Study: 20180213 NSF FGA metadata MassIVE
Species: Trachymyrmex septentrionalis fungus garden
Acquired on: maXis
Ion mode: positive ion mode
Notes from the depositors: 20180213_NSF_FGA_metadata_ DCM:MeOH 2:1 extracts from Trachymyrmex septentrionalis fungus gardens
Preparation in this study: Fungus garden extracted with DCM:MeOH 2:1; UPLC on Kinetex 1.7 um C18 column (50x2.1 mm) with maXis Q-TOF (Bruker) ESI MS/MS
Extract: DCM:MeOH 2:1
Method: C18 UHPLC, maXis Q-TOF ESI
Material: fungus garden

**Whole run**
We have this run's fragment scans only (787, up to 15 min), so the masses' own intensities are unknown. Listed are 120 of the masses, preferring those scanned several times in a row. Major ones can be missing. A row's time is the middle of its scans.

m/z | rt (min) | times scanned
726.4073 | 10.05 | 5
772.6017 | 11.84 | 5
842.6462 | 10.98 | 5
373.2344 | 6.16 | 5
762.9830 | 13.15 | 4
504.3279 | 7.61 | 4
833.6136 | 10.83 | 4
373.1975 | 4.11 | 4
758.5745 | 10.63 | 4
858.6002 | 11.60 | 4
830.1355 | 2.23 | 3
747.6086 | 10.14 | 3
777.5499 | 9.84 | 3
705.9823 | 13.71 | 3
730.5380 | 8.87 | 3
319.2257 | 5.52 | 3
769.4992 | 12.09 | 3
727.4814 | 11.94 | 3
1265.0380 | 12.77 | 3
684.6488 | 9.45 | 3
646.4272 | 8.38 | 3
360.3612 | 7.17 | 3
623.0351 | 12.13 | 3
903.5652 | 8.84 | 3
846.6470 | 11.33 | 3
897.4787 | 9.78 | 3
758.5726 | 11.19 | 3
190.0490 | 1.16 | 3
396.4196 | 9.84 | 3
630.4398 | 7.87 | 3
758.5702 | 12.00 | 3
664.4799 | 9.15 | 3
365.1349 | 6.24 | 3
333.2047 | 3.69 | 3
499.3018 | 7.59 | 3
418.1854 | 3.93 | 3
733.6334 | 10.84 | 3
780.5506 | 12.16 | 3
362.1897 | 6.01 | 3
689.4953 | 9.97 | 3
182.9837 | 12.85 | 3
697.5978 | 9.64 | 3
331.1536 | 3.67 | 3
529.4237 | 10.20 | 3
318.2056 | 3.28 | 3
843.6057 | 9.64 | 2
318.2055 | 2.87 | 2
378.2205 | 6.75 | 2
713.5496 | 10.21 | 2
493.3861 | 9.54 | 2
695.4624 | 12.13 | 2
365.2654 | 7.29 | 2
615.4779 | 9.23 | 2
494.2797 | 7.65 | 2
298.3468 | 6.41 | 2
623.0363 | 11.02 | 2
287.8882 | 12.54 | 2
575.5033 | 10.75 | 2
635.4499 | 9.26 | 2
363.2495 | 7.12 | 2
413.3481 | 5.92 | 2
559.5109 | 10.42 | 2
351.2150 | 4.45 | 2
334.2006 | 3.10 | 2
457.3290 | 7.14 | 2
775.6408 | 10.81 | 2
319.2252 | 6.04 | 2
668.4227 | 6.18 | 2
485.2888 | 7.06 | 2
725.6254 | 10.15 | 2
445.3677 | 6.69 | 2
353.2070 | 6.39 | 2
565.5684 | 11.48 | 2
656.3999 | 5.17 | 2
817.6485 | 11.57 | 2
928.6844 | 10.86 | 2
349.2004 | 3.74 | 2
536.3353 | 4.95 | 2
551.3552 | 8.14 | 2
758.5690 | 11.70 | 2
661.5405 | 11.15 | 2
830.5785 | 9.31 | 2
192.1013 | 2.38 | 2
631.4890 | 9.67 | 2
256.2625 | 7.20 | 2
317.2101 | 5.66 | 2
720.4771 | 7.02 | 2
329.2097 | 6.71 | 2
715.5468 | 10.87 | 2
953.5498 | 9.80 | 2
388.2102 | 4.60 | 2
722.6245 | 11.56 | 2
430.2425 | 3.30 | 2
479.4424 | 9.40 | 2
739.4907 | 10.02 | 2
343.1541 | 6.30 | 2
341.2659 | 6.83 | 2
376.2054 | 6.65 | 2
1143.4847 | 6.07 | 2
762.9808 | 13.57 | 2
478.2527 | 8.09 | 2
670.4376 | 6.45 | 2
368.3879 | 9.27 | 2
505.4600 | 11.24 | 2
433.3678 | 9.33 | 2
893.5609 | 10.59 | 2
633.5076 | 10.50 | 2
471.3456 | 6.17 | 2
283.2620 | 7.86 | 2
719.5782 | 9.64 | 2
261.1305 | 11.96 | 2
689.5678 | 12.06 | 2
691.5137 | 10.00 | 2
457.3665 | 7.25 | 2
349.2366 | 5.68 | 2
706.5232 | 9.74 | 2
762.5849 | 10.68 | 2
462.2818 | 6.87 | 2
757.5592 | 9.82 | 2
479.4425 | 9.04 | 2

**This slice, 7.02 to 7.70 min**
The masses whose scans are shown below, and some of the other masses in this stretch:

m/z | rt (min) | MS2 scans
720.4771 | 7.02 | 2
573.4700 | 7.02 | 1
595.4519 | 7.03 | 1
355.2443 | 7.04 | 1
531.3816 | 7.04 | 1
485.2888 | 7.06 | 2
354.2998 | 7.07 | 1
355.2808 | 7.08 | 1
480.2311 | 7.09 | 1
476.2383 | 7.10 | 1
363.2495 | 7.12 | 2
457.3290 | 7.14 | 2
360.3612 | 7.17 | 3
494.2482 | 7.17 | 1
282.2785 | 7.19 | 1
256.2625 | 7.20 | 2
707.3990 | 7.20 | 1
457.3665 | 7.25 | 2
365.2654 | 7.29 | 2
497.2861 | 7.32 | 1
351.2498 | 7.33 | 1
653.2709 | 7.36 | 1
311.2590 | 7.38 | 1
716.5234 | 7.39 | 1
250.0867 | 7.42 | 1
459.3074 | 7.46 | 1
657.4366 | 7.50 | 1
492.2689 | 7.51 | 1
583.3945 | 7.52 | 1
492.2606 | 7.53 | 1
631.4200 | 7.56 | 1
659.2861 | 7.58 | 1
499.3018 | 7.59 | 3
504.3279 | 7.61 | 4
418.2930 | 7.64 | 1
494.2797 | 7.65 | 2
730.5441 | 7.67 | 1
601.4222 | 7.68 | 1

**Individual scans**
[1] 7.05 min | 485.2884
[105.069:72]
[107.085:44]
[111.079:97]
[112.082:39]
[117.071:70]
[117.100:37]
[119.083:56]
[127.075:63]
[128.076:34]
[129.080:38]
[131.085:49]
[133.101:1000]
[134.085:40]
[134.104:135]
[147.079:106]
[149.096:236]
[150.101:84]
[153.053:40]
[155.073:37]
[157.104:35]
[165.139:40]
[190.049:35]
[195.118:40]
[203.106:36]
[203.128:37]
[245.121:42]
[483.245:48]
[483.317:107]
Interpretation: [M+H]+ of C29H40O6, probably CCCc1ccc(C2OC(C(O)CO)C3OC(c4ccc(CCC)cc4)OC(CCC)C3O2)cc1. Confidence 0.85.
Structure candidates for C29H40O6 [M+H]+, most likely first: CCCc1ccc(C2OC(C(O)CO)C3OC(c4ccc(CCC)cc4)OC(CCC)C3O2)cc1, p=85%; something else, p=15%

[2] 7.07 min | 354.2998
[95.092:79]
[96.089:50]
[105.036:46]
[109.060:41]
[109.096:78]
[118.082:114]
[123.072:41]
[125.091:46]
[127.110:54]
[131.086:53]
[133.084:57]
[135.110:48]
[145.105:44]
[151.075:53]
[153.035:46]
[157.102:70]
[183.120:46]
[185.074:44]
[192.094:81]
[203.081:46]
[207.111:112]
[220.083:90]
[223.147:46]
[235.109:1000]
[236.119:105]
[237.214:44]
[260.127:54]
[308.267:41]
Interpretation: By mass alone: 131.086 C10H11+.

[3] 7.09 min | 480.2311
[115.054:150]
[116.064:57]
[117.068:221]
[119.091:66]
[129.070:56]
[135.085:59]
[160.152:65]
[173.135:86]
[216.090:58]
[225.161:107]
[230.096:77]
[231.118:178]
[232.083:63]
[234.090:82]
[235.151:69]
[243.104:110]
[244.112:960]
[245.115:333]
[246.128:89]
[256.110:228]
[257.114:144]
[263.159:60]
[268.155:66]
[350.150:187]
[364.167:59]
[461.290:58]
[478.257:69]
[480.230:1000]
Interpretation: By mass alone: 129.070 C10H9+, 115.054 C9H7+.

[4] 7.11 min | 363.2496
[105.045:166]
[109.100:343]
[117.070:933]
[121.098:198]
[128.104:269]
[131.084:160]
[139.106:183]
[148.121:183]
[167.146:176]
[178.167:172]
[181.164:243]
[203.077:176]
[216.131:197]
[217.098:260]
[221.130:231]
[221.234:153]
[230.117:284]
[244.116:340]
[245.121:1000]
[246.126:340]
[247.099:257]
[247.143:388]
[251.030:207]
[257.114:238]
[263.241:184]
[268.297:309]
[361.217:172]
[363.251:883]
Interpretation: By mass alone: 117.070 C9H9+.

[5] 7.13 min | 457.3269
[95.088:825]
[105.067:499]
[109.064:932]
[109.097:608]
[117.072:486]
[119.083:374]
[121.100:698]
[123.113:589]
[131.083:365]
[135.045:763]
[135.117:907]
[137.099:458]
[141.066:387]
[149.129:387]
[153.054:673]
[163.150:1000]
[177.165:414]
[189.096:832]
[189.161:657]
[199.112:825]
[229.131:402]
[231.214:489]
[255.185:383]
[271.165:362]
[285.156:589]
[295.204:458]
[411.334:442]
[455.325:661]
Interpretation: Tentative composition C29H45O4+. A better scan would help confirm this. Much of the strong signal is not assigned to this ion.

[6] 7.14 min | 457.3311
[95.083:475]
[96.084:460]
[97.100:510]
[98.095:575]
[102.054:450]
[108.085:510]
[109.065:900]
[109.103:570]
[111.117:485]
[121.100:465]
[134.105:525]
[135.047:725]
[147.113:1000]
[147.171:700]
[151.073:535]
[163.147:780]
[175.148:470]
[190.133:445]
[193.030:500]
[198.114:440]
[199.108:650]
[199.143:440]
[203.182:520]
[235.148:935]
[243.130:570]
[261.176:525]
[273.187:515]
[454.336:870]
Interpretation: Peaks explained: 235.148 C18H19+, 163.147 C12H19+, 109.065 C7H9O+. Tentative composition C29H45O4+. Much of the strong signal is not assigned to this ion.

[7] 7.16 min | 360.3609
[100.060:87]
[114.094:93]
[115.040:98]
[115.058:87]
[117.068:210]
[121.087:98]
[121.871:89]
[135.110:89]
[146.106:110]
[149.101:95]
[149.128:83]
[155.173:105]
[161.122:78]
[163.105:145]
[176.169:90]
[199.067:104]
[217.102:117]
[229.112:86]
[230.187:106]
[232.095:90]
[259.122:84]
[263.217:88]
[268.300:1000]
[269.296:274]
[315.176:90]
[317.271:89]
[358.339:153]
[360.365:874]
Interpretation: Tentatively Cetalkonium, CCCCCCCCCCCCCCCC[N+](C)(C)Cc1ccccc1 or a related isomer (C25H46N, [M]+). Confidence 0.56.

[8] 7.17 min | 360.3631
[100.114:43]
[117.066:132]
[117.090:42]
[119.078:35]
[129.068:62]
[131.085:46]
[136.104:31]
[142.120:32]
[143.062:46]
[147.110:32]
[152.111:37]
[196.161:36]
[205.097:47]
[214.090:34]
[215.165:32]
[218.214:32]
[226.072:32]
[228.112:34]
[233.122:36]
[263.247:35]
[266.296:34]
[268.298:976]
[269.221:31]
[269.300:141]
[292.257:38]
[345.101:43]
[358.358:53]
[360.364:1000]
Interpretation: Peaks explained: 268.298 C18H38N+, 131.085 C10H11+. Tentatively Cetalkonium, CCCCCCCCCCCCCCCC[N+](C)(C)Cc1ccccc1 or a related isomer (C25H46N, [M]+). Confidence 0.62. Likely class: Benzene and substituted derivatives.

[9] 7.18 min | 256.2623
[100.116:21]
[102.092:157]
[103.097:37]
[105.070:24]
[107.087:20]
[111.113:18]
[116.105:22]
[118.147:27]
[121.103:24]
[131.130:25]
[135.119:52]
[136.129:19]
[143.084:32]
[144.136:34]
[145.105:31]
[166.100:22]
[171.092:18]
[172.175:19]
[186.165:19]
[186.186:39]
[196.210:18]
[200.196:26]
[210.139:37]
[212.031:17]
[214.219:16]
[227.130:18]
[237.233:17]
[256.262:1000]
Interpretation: Ion C16H34NO+, likely [M+H]+ of C16H33NO; structure open.

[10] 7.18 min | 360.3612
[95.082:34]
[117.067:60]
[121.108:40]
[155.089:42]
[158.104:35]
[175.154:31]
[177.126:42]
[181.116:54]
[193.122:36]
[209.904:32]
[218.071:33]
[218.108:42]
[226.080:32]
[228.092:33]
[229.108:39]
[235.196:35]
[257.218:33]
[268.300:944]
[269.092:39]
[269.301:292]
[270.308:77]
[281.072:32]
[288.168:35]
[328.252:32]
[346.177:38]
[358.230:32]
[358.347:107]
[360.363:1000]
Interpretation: Composition C25H46N+; not identified further. Confidence 0.98.

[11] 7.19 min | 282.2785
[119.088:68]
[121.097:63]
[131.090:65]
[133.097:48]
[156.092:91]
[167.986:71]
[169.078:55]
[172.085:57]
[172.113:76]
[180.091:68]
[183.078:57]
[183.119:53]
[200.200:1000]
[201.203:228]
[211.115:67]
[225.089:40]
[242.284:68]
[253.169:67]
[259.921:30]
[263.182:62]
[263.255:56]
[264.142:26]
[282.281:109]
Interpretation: Ion C18H36NO+, likely [M+H]+ of C18H35NO; structure open. Confidence 0.75.

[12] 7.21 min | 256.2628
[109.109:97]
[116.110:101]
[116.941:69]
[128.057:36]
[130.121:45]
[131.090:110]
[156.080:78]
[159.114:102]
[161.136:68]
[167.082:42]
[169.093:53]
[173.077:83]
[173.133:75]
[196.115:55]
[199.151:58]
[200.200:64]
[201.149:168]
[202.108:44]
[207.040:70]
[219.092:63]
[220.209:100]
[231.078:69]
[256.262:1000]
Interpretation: Precursor loses C4H8 to 200.200. Tentative composition C16H34NO+. A better scan would help confirm this.

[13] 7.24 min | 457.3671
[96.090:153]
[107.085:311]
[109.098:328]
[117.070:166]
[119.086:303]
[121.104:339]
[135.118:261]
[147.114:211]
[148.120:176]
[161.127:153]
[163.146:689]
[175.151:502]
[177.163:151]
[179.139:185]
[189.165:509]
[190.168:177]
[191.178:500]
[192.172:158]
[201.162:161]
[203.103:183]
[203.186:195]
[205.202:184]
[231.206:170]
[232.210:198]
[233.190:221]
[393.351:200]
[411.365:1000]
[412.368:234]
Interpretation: Precursor loses CH2O2 + H2O to 393.351. Composition C30H49O3+; not identified further. Much of the strong signal is not assigned to this ion.

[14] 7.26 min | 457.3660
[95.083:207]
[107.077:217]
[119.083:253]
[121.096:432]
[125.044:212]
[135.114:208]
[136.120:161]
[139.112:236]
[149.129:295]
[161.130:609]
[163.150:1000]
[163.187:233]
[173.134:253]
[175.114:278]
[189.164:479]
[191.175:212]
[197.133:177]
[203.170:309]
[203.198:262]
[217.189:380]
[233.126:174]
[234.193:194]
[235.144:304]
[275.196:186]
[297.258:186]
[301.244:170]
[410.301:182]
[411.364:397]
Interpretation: Fragments: 411.364 C29H47O+, 189.164 C14H21+. Composition C30H49O3+; not identified further. Much of the strong signal is not assigned to this ion.

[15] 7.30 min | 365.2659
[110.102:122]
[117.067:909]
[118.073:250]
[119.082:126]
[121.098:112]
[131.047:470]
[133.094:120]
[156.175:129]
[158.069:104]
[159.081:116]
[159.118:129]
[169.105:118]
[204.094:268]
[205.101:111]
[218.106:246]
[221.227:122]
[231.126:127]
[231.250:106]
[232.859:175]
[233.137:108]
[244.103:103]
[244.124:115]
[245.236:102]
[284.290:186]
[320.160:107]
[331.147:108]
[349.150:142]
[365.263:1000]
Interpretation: By mass alone: 159.118 C12H15+, 156.175 C10H22N+.

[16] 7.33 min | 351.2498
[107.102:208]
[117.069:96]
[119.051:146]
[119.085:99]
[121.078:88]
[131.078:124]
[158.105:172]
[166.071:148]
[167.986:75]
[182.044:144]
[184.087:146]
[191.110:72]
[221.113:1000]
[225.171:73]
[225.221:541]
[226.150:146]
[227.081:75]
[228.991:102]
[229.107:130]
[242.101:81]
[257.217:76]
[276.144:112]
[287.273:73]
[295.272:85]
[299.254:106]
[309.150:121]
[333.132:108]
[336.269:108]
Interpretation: By mass alone: 119.085 C9H11+, 117.069 C9H9+.

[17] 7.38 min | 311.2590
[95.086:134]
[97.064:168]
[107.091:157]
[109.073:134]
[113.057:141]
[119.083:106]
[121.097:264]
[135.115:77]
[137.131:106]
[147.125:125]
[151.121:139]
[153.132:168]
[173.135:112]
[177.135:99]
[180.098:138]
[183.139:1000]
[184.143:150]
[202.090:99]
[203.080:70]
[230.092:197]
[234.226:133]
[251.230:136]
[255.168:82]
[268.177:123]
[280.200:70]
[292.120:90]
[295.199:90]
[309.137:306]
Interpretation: Tentative composition C19H35O3+. Much of the strong signal is not assigned to this ion.

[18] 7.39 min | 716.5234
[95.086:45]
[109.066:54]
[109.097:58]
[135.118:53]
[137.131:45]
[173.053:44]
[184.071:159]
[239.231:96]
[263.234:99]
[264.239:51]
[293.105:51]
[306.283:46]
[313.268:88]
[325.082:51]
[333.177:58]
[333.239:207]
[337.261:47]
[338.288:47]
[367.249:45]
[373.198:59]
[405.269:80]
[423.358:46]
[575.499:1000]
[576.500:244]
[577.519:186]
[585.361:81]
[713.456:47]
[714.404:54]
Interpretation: Fragment formulas: 577.519 C37H69O4+, 575.499 C37H67O4+, 325.082 C15H18O6P+, 263.234 C18H31O+, 135.118 C10H15+, 109.066 C7H9O+. Composition C39H75NO8P+; not identified further. Confidence 0.99.

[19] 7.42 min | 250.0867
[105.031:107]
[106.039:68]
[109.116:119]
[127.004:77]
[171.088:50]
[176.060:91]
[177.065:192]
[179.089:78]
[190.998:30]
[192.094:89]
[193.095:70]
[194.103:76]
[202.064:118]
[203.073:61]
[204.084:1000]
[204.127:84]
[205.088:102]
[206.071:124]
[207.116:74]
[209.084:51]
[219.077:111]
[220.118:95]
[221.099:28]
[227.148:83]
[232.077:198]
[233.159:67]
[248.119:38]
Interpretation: Precursor loses H2O to 232.077. Ion C16H12NO2+, likely [M+H]+ of C16H11NO2; structure open.

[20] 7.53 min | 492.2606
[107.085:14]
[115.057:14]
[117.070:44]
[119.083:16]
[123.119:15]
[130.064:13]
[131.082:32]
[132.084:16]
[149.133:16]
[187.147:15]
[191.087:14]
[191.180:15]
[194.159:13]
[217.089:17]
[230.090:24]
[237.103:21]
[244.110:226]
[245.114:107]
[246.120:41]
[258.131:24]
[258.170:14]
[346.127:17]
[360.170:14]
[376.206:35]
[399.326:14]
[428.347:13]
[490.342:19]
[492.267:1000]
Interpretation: By mass alone: 149.133 C11H17+, 117.070 C9H9+, 107.085 C8H11+.

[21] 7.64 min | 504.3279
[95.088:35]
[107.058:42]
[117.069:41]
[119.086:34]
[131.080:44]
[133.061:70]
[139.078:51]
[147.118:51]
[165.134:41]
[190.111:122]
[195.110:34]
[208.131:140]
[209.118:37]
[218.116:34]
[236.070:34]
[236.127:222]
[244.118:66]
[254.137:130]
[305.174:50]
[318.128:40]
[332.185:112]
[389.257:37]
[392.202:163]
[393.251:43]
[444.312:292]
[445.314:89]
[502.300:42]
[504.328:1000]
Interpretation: By mass alone: 147.118 C11H15+, 119.086 C9H11+.

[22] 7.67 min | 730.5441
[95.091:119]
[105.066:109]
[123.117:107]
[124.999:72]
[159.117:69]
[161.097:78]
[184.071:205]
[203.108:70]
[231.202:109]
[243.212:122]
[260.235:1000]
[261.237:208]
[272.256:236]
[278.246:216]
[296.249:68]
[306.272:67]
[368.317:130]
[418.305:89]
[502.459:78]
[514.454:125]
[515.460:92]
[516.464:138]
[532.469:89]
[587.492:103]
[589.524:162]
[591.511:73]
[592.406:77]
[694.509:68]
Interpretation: Fragments: 278.246 C18H32NO+, 272.256 C16H34NO2+, 260.235 C18H30N+. Tentative composition C40H76NO10+. Confidence 0.59.

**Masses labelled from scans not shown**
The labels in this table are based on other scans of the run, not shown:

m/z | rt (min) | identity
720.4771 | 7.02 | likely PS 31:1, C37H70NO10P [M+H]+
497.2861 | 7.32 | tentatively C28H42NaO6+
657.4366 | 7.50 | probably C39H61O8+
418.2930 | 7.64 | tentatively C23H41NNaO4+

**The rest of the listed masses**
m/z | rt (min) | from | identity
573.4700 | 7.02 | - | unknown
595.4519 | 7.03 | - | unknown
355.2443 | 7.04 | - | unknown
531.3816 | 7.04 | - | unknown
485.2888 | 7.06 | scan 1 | likely CCCc1ccc(C2OC(C(O)CO)C3OC(c4ccc(CCC)cc4)OC(CCC)C3O2)cc1, C29H40O6 [M+H]+
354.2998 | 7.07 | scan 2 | unknown
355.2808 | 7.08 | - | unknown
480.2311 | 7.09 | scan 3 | unknown
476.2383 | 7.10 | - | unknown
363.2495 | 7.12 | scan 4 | unknown
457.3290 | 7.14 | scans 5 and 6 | tentatively C29H45O4+ (the spectrum may be mixed)
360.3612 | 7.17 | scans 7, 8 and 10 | tentatively Cetalkonium or an isomer, C25H46N [M]+, usually a lab contaminant
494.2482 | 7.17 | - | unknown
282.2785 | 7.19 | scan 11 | probably C18H35NO [M+H]+
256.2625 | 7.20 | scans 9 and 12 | probably C16H33NO [M+H]+
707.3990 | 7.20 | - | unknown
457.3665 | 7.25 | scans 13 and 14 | probably C30H49O3+ (the spectrum may be mixed)
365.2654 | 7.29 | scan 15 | unknown
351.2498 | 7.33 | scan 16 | unknown
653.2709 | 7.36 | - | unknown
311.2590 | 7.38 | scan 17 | tentatively C19H35O3+ (the spectrum may be mixed)
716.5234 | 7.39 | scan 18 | C39H75NO8P+
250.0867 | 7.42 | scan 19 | probably C16H11NO2 [M+H]+
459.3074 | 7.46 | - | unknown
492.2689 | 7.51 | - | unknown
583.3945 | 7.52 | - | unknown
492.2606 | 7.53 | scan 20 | unknown
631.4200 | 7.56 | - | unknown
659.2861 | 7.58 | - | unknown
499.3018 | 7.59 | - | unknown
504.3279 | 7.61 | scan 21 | unknown
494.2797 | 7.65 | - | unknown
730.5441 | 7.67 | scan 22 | tentatively C40H76NO10+
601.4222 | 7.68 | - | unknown